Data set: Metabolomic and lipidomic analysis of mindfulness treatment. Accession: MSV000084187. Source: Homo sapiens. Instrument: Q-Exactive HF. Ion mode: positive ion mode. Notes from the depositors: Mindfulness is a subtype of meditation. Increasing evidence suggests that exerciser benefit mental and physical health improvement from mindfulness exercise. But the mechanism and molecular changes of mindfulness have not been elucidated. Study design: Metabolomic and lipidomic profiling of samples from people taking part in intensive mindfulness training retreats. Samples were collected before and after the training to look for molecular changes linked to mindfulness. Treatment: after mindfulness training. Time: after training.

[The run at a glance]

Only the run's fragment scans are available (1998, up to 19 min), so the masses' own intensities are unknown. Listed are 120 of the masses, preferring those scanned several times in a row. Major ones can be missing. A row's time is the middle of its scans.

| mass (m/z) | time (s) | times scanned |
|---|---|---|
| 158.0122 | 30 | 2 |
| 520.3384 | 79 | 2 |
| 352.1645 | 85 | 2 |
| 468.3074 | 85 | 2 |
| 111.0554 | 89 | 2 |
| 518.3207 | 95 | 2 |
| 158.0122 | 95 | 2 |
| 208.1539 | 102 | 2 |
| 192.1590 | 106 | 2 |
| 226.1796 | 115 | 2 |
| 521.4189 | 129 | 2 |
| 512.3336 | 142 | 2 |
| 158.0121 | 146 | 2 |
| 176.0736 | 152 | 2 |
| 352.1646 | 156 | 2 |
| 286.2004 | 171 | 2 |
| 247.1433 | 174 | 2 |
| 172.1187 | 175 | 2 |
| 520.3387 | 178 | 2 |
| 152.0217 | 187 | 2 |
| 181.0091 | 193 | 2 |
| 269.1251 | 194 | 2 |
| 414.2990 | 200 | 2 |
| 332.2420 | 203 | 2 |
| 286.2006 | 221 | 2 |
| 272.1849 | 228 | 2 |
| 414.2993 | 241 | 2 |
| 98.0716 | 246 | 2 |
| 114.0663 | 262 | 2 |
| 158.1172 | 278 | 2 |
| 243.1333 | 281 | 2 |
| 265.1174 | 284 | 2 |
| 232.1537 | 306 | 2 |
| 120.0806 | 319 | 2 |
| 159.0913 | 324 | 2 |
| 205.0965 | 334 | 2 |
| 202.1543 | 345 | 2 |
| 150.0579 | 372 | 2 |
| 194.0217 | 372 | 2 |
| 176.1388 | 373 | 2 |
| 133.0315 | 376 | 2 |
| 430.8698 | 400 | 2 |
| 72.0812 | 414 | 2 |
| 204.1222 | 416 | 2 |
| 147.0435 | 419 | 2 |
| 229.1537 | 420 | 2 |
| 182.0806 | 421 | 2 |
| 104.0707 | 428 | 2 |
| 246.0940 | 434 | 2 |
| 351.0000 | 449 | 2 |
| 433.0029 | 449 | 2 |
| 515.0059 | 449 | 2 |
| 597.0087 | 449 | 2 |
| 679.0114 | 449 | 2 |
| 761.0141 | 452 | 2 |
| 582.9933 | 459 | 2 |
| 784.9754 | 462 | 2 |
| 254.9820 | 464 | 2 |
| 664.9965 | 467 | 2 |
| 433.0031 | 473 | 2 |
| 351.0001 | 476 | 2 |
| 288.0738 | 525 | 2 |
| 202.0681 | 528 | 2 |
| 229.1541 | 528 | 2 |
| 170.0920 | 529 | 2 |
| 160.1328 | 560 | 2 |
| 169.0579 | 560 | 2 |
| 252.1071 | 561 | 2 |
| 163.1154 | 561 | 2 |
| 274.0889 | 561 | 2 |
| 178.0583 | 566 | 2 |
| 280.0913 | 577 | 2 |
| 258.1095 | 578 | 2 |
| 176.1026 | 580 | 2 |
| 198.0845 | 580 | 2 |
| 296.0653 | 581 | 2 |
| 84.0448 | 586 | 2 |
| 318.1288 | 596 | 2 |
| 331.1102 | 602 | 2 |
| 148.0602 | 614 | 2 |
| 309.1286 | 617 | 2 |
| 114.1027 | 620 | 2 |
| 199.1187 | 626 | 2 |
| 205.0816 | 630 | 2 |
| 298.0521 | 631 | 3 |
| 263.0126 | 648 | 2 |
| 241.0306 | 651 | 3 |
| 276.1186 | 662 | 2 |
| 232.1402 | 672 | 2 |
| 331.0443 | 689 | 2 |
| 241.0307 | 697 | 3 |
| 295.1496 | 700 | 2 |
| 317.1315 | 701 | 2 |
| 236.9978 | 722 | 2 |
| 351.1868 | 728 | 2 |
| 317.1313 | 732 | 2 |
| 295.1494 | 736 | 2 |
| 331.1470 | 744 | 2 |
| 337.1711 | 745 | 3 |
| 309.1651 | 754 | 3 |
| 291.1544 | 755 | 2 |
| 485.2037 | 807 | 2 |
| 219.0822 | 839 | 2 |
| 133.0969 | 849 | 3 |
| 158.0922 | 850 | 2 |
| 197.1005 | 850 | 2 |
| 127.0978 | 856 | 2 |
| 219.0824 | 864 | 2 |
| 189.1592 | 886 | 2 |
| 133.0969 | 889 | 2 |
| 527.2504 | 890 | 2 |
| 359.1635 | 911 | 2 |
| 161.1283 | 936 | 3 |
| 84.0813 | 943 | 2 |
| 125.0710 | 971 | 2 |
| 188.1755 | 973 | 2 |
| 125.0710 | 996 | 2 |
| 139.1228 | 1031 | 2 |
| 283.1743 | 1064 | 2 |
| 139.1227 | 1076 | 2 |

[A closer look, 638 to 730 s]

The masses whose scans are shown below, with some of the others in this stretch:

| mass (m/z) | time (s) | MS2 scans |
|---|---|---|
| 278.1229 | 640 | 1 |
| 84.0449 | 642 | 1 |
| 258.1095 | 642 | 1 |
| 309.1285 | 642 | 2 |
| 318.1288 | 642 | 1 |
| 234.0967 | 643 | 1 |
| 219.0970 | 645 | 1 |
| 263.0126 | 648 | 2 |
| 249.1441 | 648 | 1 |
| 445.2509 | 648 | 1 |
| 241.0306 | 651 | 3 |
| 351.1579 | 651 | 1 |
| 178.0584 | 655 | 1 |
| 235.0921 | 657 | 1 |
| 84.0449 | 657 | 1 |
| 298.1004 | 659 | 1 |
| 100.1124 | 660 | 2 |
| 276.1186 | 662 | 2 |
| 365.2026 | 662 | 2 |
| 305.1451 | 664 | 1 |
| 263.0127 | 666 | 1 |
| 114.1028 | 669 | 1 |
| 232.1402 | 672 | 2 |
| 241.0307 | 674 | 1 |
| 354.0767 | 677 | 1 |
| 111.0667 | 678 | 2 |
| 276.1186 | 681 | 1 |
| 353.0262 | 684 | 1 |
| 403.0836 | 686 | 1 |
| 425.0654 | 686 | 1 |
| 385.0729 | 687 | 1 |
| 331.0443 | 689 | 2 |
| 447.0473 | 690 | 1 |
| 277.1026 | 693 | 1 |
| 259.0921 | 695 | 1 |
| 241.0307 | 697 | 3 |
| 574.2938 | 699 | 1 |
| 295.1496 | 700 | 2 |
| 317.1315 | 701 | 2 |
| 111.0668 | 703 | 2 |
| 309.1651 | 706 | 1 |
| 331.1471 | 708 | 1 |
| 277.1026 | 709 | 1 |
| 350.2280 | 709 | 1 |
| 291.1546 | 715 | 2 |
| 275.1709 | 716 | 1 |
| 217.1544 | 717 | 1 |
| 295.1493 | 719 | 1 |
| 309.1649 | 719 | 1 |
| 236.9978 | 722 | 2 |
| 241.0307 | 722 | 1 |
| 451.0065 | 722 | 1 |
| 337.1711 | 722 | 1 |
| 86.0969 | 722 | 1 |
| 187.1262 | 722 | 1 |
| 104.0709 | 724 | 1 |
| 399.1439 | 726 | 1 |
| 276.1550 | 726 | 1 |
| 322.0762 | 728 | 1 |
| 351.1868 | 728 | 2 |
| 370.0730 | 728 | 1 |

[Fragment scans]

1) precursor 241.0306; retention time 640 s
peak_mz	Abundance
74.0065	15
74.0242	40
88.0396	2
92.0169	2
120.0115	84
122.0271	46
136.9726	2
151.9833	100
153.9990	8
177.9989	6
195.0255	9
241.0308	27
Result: [M+H]+ of Cystine (C6H12N2O4S2); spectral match. NC(CSSCC(N)C(=O)O)C(=O)O. Class: Organic acids and derivatives > Carboxylic acids and derivatives.
Fragment ions: 241.0308 C6H13N2O4S2+ (precursor) | 195.0255 C5H11N2O2S2+ (CH2O2 lost) | 177.9989 C5H8NO2S2+ (CH5NO2 lost) | 153.9990 C3H8NO2S2+ (C3H5NO2 lost) | 151.9833 C3H6NO2S2+ (C3H7NO2 lost) | 136.9726 C3H5O2S2+ | 122.0271 C3H8NO2S+ | 120.0115 C3H6NO2S+ | 92.0169 C2H6NOS+ | 88.0396 C3H6NO2+ | 74.0242 C2H4NO2+ | 74.0065 C2H4NS+

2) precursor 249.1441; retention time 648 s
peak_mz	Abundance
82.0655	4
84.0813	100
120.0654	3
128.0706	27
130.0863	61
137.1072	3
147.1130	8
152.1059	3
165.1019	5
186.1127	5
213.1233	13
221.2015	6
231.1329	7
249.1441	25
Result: C10H21N2O5+; most likely C10H20N2O5 as [M+H]+. No structure assigned. Confidence 0.99. Likely class: Carboxylic acids and derivatives.
Chance of each structure for C10H20N2O5 [M+H]+: 28% NC(CCCCNCC(=O)C(O)CO)C(=O)O | 4% CC(O)C(NC(CCCCN)C(=O)O)C(=O)O (in silico) | 68% none of these
Fragment ions: 249.1441 C10H21N2O5+ (precursor) | 213.1233 C10H17N2O3+ (2 H2O lost) | 186.1127 C9H16NO3+ (CH5NO2 lost) | 165.1019 C9H13N2O+ | 147.1130 C6H15N2O2+ | 130.0863 C6H12NO2+ | 128.0706 C6H10NO2+ | 84.0813 C5H10N+

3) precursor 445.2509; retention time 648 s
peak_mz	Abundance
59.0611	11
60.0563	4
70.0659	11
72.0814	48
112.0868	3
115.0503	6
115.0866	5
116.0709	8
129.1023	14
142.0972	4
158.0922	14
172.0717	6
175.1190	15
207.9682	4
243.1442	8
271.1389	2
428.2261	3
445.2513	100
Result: C17H33N8O6+; most likely C17H32N8O6 as [M+H]+. No structure assigned. Confidence 0.92. Likely class: Polypeptides.
Fragment ions: 445.2513 C17H33N8O6+ (precursor) | 428.2261 C17H30N7O6+ (NH3 lost) | 243.1442 C8H17N7O2+• | 175.1190 C6H15N4O2+ | 172.0717 C6H10N3O3+ | 158.0922 C6H12N3O2+ | 142.0972 C6H12N3O+ | 129.1023 C6H13N2O+ | 116.0709 C5H10NO2+ | 115.0866 C5H11N2O+ | 115.0503 C4H7N2O2+ | 112.0868 C5H10N3+ | 72.0814 C4H10N+ | 70.0659 C4H8N+ | 59.0611 C2H7N2+

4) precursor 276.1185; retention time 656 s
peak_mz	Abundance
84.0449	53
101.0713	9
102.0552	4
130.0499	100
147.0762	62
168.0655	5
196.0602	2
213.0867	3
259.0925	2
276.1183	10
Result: [M+H]+, C10H17N3O6, C(CCC(N)=O)(NC(=O)CCC(N)C(=O)O)C(=O)O, gamma-Glutamylglutamine [level 2] Alternative with the same formula: Glu-Gln (NC(=O)CCC(NC(=O)C(N)CCC(=O)O)C(=O)O). Class: Organic acids and derivatives > Carboxylic acids and derivatives.
Fragment ions: 276.1183 C10H18N3O6+ (precursor) | 259.0925 C10H15N2O6+ (NH3 lost) | 213.0867 C9H13N2O4+ (CH5NO2 lost) | 196.0602 C9H10NO4+ | 168.0655 C8H10NO3+ | 147.0762 C5H11N2O3+ | 130.0499 C5H8NO3+ | 102.0552 C4H8NO2+ | 101.0713 C4H9N2O+ | 84.0449 C4H6NO+

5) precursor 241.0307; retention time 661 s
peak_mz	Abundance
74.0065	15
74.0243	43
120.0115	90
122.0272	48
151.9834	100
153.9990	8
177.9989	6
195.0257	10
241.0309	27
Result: Putatively Cystine (C6H12N2O4S2, [M+H]+): NC(CSSCC(N)C(=O)O)C(=O)O.
Fragment ions: 241.0309 C6H13N2O4S2+ (precursor) | 195.0257 C5H11N2O2S2+ (CH2O2 lost) | 177.9989 C5H8NO2S2+ (CH5NO2 lost) | 153.9990 C3H8NO2S2+ (C3H5NO2 lost) | 151.9834 C3H6NO2S2+ (C3H7NO2 lost) | 122.0272 C3H8NO2S+ | 120.0115 C3H6NO2S+ | 74.0243 C2H4NO2+ | 74.0065 C2H4NS+

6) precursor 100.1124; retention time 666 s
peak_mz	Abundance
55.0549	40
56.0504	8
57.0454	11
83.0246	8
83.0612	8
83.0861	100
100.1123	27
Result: Neutral losses: NH3 to 83.0861, C2H7N to 55.0549. By mass alone: 83.0861 C6H11+, 55.0549 C4H7+.

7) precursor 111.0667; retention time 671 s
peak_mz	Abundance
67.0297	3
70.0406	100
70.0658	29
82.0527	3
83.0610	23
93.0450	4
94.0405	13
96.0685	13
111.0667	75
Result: The ion is C4H7N4+. Confidence 0.99.
Fragment ions: 111.0667 C4H7N4+ (precursor) | 94.0405 C4H4N3+ (NH3 lost)

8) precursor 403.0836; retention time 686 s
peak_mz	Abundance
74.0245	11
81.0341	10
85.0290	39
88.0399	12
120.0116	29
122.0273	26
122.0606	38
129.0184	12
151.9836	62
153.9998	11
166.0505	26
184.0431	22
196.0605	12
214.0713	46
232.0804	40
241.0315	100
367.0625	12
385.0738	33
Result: Neutral losses: H2O to 385.0738, C6H10O5 to 241.0315. By mass alone: 129.0184 C5H5O4+, 122.0606 C7H8NO+, 88.0399 C3H6NO2+, 85.0290 C4H5O2+, 81.0341 C5H5O+.

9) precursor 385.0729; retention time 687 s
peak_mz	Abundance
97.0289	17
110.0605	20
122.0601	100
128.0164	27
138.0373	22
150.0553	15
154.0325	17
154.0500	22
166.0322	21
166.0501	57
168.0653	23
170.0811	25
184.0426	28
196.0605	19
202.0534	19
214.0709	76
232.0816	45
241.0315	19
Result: Candidate ion formulas, none certain: C12H21N2O8S2+, score 0.77. The first would be C12H20N2O8S2 as [M+H]+. Assuming C12H21N2O8S2+: fragment formulas: 241.0315 C6H13N2O4S2+, 232.0816 C9H14NO6+, 214.0709 C9H12NO5+, 202.0534 C8H12NO3S+, 196.0605 C9H10NO4+, 184.0426 C8H10NO2S+, 170.0811 C8H12NO3+, 168.0653 C8H10NO3+, 166.0501 C8H8NO3+, 166.0322 C8H8NOS+, 154.0500 C7H8NO3+, 154.0325 C7H8NOS+, 150.0553 C8H8NO2+, 138.0373 C7H8NS+, 128.0164 C5H6NOS+, 122.0601 C7H8NO+, 110.0605 C6H8NO+, 97.0289 C5H5O2+.

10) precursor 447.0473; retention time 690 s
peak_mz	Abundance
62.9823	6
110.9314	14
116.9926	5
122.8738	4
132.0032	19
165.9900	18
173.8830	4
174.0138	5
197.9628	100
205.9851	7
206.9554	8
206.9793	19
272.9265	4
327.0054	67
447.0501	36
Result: Reads as inorganic or metal-containing ion. Confidence 0.65.

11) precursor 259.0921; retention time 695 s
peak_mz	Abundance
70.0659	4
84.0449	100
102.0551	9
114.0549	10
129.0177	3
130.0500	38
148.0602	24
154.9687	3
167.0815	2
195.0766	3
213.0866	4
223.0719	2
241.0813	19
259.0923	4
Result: The ion is C10H15N2O6+. Confidence 1.00. Likely class: Carboxylic acids and derivatives.
Fragment ions: 259.0923 C10H15N2O6+ (precursor) | 241.0813 C10H13N2O5+ (H2O lost) | 213.0866 C9H13N2O4+ (CH2O2 lost) | 148.0602 C5H10NO4+ | 130.0500 C5H8NO3+ | 114.0549 C5H8NO2+ | 102.0551 C4H8NO2+ | 84.0449 C4H6NO+ | 70.0659 C4H8N+

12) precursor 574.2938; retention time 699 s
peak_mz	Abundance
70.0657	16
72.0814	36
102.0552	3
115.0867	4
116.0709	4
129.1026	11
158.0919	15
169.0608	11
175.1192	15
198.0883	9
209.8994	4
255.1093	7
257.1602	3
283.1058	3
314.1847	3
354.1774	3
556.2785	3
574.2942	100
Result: C22H40N9O9+; most likely C22H39N9O9 as [M+H]+. No structure assigned. Confidence 0.97. Likely class: Polypeptides.
Fragment ions: 574.2942 C22H40N9O9+ (precursor) | 314.1847 C14H20N9+ | 283.1058 C12H11N8O+ | 255.1093 C10H15N4O4+ | 198.0883 C8H12N3O3+ | 175.1192 C6H15N4O2+ | 169.0608 C7H9N2O3+ | 158.0919 C6H12N3O2+ | 129.1026 C6H13N2O+ | 116.0709 C5H10NO2+ | 115.0867 C5H11N2O+ | 102.0552 C4H8NO2+ | 72.0814 C4H10N+ | 70.0657 C4H8N+

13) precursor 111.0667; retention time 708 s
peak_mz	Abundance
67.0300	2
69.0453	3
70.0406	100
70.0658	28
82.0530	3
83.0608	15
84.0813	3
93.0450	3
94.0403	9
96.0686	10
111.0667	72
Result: The ion is C4H7N4+. Confidence 0.99.
Fragment ions: 111.0667 C4H7N4+ (precursor) | 94.0403 C4H4N3+ (NH3 lost)

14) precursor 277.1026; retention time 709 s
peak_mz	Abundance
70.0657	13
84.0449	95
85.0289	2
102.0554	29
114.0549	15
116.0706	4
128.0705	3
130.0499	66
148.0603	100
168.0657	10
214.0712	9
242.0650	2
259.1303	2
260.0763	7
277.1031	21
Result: .gamma.-Glutamyl-L-glutamic Acid, C10H16N2O7, [M+H]+, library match (level 2). SMILES NC(CCC(=O)NC(CCC(=O)O)C(=O)O)C(=O)O Stereochemistry is not determined.
Fragment ions: 277.1031 C10H17N2O7+ (precursor) | 260.0763 C10H14NO7+ (NH3 lost) | 214.0712 C9H12NO5+ (CH5NO2 lost) | 168.0657 C8H10NO3+ | 148.0603 C5H10NO4+ (piece *NC(CCC(=O)O)C(=O)O) | 130.0499 C5H8NO3+ (piece *C(=O)CCC(N)C(=O)O) | 102.0554 C4H8NO2+ (piece *CCC(N)C(=O)O) | 85.0289 C4H5O2+ | 84.0449 C4H6NO+ | 70.0657 C4H8N+

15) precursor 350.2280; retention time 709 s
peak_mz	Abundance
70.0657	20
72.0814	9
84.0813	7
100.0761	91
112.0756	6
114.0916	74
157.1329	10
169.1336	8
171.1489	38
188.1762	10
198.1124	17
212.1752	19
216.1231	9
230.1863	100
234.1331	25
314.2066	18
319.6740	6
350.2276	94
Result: C15H32N3O6+; most likely C15H31N3O6 as [M+H]+. No structure assigned. Confidence 0.74.
Fragment ions: 350.2276 C15H32N3O6+ (precursor) | 314.2066 C15H28N3O4+ (2 H2O lost) | 234.1331 C10H20NO5+ | 230.1863 C11H24N3O2+ | 216.1231 C10H18NO4+ | 212.1752 C11H22N3O+ | 188.1762 C9H22N3O+ | 171.1489 C9H19N2O+ | 169.1336 C9H17N2O+ | 157.1329 C8H17N2O+ | 114.0916 C6H12NO+ | 112.0756 C6H10NO+ | 100.0761 C5H10NO+ | 84.0813 C5H10N+ | 72.0814 C4H10N+ | 70.0657 C4H8N+

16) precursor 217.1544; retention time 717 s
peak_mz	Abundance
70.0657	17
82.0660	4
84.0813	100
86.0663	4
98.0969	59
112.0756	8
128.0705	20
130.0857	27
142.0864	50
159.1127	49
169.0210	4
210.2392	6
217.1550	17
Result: C10H21N2O3+; most likely C10H20N2O3 as [M+H]+. No structure assigned. Confidence 0.96. Likely class: Carboxylic acids and derivatives.
Chance of each structure for C10H20N2O3 [M+H]+: 19% CC(=O)CCNCCCCC(N)C(=O)O (in silico) | 81% none of these
Fragment ions: 217.1550 C10H21N2O3+ (precursor) | 159.1127 C7H15N2O2+ (C3H6O lost) | 142.0864 C7H12NO2+ (C3H9NO lost) | 130.0857 C6H12NO2+ (C4H9NO lost) | 128.0705 C6H10NO2+ (C4H11NO lost) | 112.0756 C6H10NO+ | 98.0969 C6H12N+ | 84.0813 C5H10N+ | 82.0660 C5H8N+ | 70.0657 C4H8N+

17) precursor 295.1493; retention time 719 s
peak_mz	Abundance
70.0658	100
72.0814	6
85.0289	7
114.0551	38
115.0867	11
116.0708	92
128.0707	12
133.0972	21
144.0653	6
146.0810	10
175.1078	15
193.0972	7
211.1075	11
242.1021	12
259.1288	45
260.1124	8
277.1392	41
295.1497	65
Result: C11H23N2O7+; most likely C11H22N2O7 as [M+H]+. No structure assigned. Confidence 0.98.
Fragment ions: 295.1497 C11H23N2O7+ (precursor) | 277.1392 C11H21N2O6+ (H2O lost) | 260.1124 C11H18NO6+ (H2O + NH3 lost) | 259.1288 C11H19N2O5+ (2 H2O lost) | 242.1021 C11H16NO5+ (2 H2O + NH3 lost) | 211.1075 C10H15N2O3+ | 193.0972 C10H13N2O2+ | 175.1078 C7H15N2O3+ | 146.0810 C6H12NO3+ | 144.0653 C6H10NO3+ | 133.0972 C5H13N2O2+ | 128.0707 C6H10NO2+ | 116.0708 C5H10NO2+ | 115.0867 C5H11N2O+ | 114.0551 C5H8NO2+ | 85.0289 C4H5O2+ | 72.0814 C4H10N+ | 70.0658 C4H8N+

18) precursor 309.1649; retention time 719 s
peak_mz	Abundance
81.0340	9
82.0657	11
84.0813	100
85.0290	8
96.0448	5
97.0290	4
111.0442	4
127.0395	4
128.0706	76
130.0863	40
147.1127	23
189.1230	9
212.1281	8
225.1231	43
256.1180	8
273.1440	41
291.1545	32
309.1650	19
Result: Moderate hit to fructosyl-lysine, NC(CCCCNCC(=O)C(O)C(O)C(O)CO)C(=O)O; C12H24N2O7 as [M+H]+. The formula is firmer than the structure. Class: Carboxylic acids and derivatives.
Fragment ions: 309.1650 C12H25N2O7+ (precursor) | 291.1545 C12H23N2O6+ (H2O lost) | 273.1440 C12H21N2O5+ (2 H2O lost) | 256.1180 C12H18NO5+ (2 H2O + NH3 lost) | 225.1231 C11H17N2O3+ | 212.1281 C11H18NO3+ | 147.1127 C6H15N2O2+ | 130.0863 C6H12NO2+ | 128.0706 C6H10NO2+ | 111.0442 C6H7O2+ | 96.0448 C5H6NO+ | 85.0290 C4H5O2+ | 84.0813 C5H10N+ | 82.0657 C5H8N+ | 81.0340 C5H5O+

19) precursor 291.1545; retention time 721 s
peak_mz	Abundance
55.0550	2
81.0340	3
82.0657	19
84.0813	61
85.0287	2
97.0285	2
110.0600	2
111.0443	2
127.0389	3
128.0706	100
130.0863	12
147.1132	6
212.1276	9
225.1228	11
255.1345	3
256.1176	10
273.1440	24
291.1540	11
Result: Comes out with scan 18, and the two masses fit one molecule, C12H24N2O7, as [M+H]+ there and [M+H-H2O]+ here. That would make the ion C12H23N2O6+.
Fragment ions: 291.1540 C12H23N2O6+ (precursor) | 273.1440 C12H21N2O5+ (H2O lost) | 256.1176 C12H18NO5+ (H2O + NH3 lost) | 225.1228 C11H17N2O3+ | 212.1276 C11H18NO3+ (CH5NO3 lost) | 147.1132 C6H15N2O2+ | 130.0863 C6H12NO2+ | 128.0706 C6H10NO2+ | 84.0813 C5H10N+ | 82.0657 C5H8N+

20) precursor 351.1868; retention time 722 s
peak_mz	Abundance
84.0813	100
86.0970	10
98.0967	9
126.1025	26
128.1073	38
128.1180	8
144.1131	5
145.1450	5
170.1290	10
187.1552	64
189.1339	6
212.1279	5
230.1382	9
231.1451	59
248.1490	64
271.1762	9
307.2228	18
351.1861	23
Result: Candidate ion formulas, none certain: C13H27N4O7+, score 0.76. The first would be C13H26N4O7 as [M+H]+. Assuming C13H27N4O7+: assigned product ions: 271.1762 C12H23N4O3+, 248.1490 C11H22NO5+, 231.1451 C9H19N4O3+, 230.1382 C11H20NO4+, 212.1279 C11H18NO3+, 189.1339 C7H17N4O2+, 187.1552 C8H19N4O+, 170.1290 C8H16N3O+, 145.1450 C6H17N4+, 144.1131 C6H14N3O+, 128.1180 C6H14N3+, 128.1073 C7H14NO+, 126.1025 C6H12N3+, 98.0967 C6H12N+, 86.0970 C5H12N+, 84.0813 C5H10N+.

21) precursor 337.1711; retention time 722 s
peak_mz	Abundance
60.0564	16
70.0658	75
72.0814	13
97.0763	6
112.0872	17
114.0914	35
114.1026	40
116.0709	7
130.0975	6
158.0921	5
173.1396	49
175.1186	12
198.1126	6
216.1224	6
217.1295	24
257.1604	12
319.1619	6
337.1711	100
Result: Tentative composition C12H25N4O7+. Confidence 0.64.
Fragment ions: 337.1711 C12H25N4O7+ (precursor) | 319.1619 C12H23N4O6+ (H2O lost) | 257.1604 C11H21N4O3+ (CH4O4 lost) | 217.1295 C8H17N4O3+ | 216.1224 C10H18NO4+ | 198.1126 C10H16NO3+ | 175.1186 C6H15N4O2+ | 173.1396 C7H17N4O+ | 158.0921 C6H12N3O2+ | 130.0975 C5H12N3O+ | 116.0709 C5H10NO2+ | 114.1026 C5H12N3+ | 114.0914 C6H12NO+ | 112.0872 C5H10N3+ | 97.0763 C5H9N2+ | 72.0814 C4H10N+ | 70.0658 C4H8N+

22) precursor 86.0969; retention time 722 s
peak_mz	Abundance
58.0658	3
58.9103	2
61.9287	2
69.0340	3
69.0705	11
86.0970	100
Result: Neutral losses: NH3 to 69.0705, C2H4 to 58.0658. By mass alone: 69.0705 C5H9+, 58.0658 C3H8N+.

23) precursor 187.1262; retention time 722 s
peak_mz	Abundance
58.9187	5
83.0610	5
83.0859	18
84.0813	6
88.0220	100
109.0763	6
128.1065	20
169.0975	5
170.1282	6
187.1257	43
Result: C9H19N2S+; most likely C9H18N2S as [M+H]+. No structure assigned. This scan alone may not settle the call. Confidence 0.83.
Chance of each structure for C9H18N2S [M+H]+: 19% 3-cyclohexyl-1,1-dimethylthiourea, CN(C)C(=S)NC1CCCCC1 | 4% 3-butyl-2,3,6,7-tetrahydro-1,4-thiazepin-5-amine, CCCCC1CSCCC(N)=N1 | 77% none of these
Fragment ions: 187.1257 C9H19N2S+ (precursor) | 109.0763 C6H9N2+ | 88.0220 C3H6NS+ (C6H13N lost) | 84.0813 C5H10N+ | 83.0859 C6H11+ | 83.0610 C4H7N2+

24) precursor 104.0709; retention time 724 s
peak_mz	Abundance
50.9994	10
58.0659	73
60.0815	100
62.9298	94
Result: C4H10NO2+; most likely C4H9NO2 as [M+H]+. No structure assigned. Confidence 0.86.
Chance of each structure for C4H9NO2 [M+H]+: 12% N-Ethylglycine, CCNCC(=O)O | 11% 2-aminobutyric acid, CCC(N)C(=O)O | 6% Dimethylglycine, CN(C)CC(=O)O | 4% Methyl L-alaninate, COC(=O)C(C)N | 67% none of these
Fragment ions: 60.0815 C3H10N+ (CO2 lost) | 58.0659 C3H8N+ (CH2O2 lost)

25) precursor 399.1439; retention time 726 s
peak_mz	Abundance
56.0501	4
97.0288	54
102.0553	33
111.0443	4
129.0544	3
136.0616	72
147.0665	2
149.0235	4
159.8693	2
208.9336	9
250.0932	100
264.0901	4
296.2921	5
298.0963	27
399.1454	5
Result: [M+H]+ of S-adenosyl-L-methionine (C15H22N6O5S); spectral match. C1(n2cnc3c(N)ncnc32)OC(C[S+](C)CCC(N)C(=O)[O-])C(O)C1O. Class: Nucleosides, nucleotides, and analogues / 5-deoxyribonucleosides.
Fragment ions: 399.1454 C15H23N6O5S+ (precursor) | 298.0963 C11H16N5O3S+ | 250.0932 C10H12N5O3+ (piece *CC1OC(n2cnc3c(N)ncnc32)C(O)C1O) | 136.0616 C5H6N5+ protonated adenine | 102.0553 C4H8NO2+ | 97.0288 C5H5O2+

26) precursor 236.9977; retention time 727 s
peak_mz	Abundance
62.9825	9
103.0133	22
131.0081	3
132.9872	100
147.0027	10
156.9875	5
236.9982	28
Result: Reads as inorganic or metal-containing ion. Confidence 0.80.

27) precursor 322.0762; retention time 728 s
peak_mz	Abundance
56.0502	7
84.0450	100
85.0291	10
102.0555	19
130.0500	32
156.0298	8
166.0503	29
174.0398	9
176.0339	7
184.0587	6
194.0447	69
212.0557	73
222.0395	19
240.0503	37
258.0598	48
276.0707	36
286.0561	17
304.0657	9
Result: C11H16NO10+; most likely C11H15NO10 as [M+H]+. No structure assigned. Confidence 0.99. Likely class: Carboxylic acids and derivatives.
Chance of each structure for C11H15NO10 [M+H]+: 37% O=C(O)CCC(NC(=O)CC(O)(CC(=O)O)C(=O)O)C(=O)O | 11% O=C(O)CCC(NC(=O)C(O)(CC(=O)O)CC(=O)O)C(=O)O | 6% NC(CCC(=O)O)C(=O)OC(CC(=O)O)(CC(=O)O)C(=O)O | 46% none of these
Fragment ions: 304.0657 C11H14NO9+ (H2O lost) | 286.0561 C11H12NO8+ (2 H2O lost) | 276.0707 C10H14NO8+ (CH2O2 lost) | 240.0503 C10H10NO6+ | 222.0395 C10H8NO5+ | 212.0557 C9H10NO5+ | 194.0447 C9H8NO4+ | 176.0339 C9H6NO3+ | 174.0398 C6H8NO5+ | 166.0503 C8H8NO3+ | 156.0298 C6H6NO4+ | 130.0500 C5H8NO3+ | 102.0555 C4H8NO2+ | 85.0291 C4H5O2+ | 84.0450 C4H6NO+ | 56.0502 C3H6N+

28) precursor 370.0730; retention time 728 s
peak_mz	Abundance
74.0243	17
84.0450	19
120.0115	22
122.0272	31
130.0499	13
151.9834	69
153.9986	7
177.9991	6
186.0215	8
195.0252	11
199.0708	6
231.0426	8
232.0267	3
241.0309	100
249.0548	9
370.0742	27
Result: [M+H]+ of C11H19N3O7S2; best candidate, uncertain: NC(CCC(=O)NC(CSSCC(N)C(=O)O)C(=O)O)C(=O)O. Confidence 0.62. Likely class: Carboxylic acids and derivatives.
Chance of each structure for C11H19N3O7S2 [M+H]+: 62% NC(CCC(=O)NC(CSSCC(N)C(=O)O)C(=O)O)C(=O)O | 38% none of these
Fragment ions: 370.0742 C11H20N3O7S2+ (precursor) | 249.0548 C8H13N2O5S+ | 241.0309 C6H13N2O4S2+ | 199.0708 C8H11N2O4+ | 186.0215 C7H8NO3S+ | 130.0499 C5H8NO3+ | 122.0272 C3H8NO2S+ | 120.0115 C3H6NO2S+ | 84.0450 C4H6NO+ | 74.0243 C2H4NO2+

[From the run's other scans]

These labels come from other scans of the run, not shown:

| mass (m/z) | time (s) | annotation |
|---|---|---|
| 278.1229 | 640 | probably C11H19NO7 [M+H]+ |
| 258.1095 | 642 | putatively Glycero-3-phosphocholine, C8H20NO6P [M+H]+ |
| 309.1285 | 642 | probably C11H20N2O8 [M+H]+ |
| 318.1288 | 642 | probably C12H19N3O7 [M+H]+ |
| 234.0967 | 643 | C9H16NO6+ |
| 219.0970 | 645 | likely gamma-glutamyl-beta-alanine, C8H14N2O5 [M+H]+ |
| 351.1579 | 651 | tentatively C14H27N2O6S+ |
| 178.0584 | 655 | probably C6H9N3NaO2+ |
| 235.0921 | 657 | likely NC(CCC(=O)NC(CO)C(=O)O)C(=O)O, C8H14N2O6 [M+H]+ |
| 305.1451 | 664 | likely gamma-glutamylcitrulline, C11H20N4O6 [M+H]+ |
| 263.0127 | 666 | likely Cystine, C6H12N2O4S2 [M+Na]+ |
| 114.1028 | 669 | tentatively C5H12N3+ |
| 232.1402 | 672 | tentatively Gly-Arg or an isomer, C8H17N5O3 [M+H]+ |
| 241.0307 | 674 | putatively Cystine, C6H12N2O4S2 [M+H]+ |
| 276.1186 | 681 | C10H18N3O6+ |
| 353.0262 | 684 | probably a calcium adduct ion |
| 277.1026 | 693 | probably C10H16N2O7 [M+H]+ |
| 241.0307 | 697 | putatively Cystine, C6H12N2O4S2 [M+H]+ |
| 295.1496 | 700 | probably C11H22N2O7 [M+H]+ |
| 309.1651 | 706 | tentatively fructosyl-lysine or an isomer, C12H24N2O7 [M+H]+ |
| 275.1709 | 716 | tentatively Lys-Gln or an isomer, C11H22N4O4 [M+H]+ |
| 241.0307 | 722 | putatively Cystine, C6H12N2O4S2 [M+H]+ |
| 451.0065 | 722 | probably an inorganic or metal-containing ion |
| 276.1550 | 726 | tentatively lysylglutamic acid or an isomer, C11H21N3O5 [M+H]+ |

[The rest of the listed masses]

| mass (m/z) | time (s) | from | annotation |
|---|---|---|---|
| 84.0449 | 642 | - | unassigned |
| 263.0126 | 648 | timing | probably [M+Na]+ of the molecule that gives 241.0306 (putatively Cystine) |
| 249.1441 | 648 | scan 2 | probably C10H20N2O5 [M+H]+ |
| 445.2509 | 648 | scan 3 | probably C17H32N8O6 [M+H]+ |
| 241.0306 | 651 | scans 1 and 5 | putatively Cystine, C6H12N2O4S2 [M+H]+ |
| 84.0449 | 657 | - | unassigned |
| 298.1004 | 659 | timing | probably [M+Na]+ of the molecule that gives 276.1186 (putatively gamma-Glutamylglutamine or an isomer) |
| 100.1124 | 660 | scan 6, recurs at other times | unassigned (perhaps background, or a peak's tail) |
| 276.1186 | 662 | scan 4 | putatively gamma-Glutamylglutamine or an isomer, C10H17N3O6 [M+H]+ |
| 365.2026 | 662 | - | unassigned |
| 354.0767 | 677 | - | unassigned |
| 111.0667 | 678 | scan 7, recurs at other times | C4H7N4+ (perhaps background, or a peak's tail) |
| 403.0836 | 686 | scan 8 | unassigned |
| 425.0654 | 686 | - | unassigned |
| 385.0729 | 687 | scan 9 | unassigned |
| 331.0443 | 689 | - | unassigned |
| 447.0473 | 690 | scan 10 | probably an inorganic or metal-containing ion |
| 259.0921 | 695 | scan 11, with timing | probably [M+H-H2O]+ of the molecule that gives 277.1026 (C10H16N2O7) |
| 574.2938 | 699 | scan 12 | probably C22H39N9O9 [M+H]+ |
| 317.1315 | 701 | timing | probably [M+Na]+ of the molecule that gives 295.1496 (C11H22N2O7) |
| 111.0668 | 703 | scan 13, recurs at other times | C4H7N4+ (perhaps background, or a peak's tail) |
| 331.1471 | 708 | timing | probably [M+Na]+ of the molecule that gives 309.1651 (tentatively fructosyl-lysine or an isomer) |
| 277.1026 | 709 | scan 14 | putatively .gamma.-Glutamyl-L-glutamic Acid, C10H16N2O7 [M+H]+ |
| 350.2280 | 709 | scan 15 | probably C15H31N3O6 [M+H]+ |
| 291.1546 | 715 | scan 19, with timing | probably [M+H-H2O]+ of the molecule that gives 309.1649 (tentatively fructosyl-lysine or an isomer) |
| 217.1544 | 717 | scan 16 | probably C10H20N2O3 [M+H]+ |
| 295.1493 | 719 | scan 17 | probably C11H22N2O7 [M+H]+ |
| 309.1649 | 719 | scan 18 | tentatively fructosyl-lysine or an isomer, C12H24N2O7 [M+H]+ |
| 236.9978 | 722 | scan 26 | probably an inorganic or metal-containing ion |
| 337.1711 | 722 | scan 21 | tentatively C12H25N4O7+ |
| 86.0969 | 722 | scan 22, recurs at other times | unassigned (perhaps background, or a peak's tail) |
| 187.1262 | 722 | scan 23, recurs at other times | probably C9H18N2S [M+H]+ (perhaps background, or a peak's tail) |
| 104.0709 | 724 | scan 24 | probably C4H9NO2 [M+H]+ |
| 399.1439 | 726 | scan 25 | putatively S-adenosyl-L-methionine, C15H22N6O5S [M+H]+ |
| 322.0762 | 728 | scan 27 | probably C11H15NO10 [M+H]+ |
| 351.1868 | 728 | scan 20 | unassigned |
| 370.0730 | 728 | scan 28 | tentatively NC(CCC(=O)NC(CSSCC(N)C(=O)O)C(=O)O)C(=O)O, C11H19N3O7S2 [M+H]+ |

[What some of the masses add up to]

- At 651 s, 2 masses probably come from one molecule, putatively Cystine (C6H12N2O4S2): 241.0306 [M+H]+ and 263.0126 [M+Na]+.
- At 662 s, 2 masses probably come from one molecule, putatively gamma-Glutamylglutamine or an isomer (C10H17N3O6): 276.1186 [M+H]+ and 298.1004 [M+Na]+.
- At 693 s, 2 masses probably come from one molecule, C10H16N2O7: 277.1026 [M+H]+ and 259.0921 [M+H-H2O]+.
- At 700 s, 2 masses probably come from one molecule, C11H22N2O7: 295.1496 [M+H]+ and 317.1315 [M+Na]+.
- At 706 s, 2 masses probably come from one molecule, tentatively fructosyl-lysine or an isomer (C12H24N2O7): 309.1651 [M+H]+ and 331.1471 [M+Na]+.
- At 719 s, 2 masses probably come from one molecule, tentatively fructosyl-lysine or an isomer (C12H24N2O7): 309.1649 [M+H]+ and 291.1546 [M+H-H2O]+.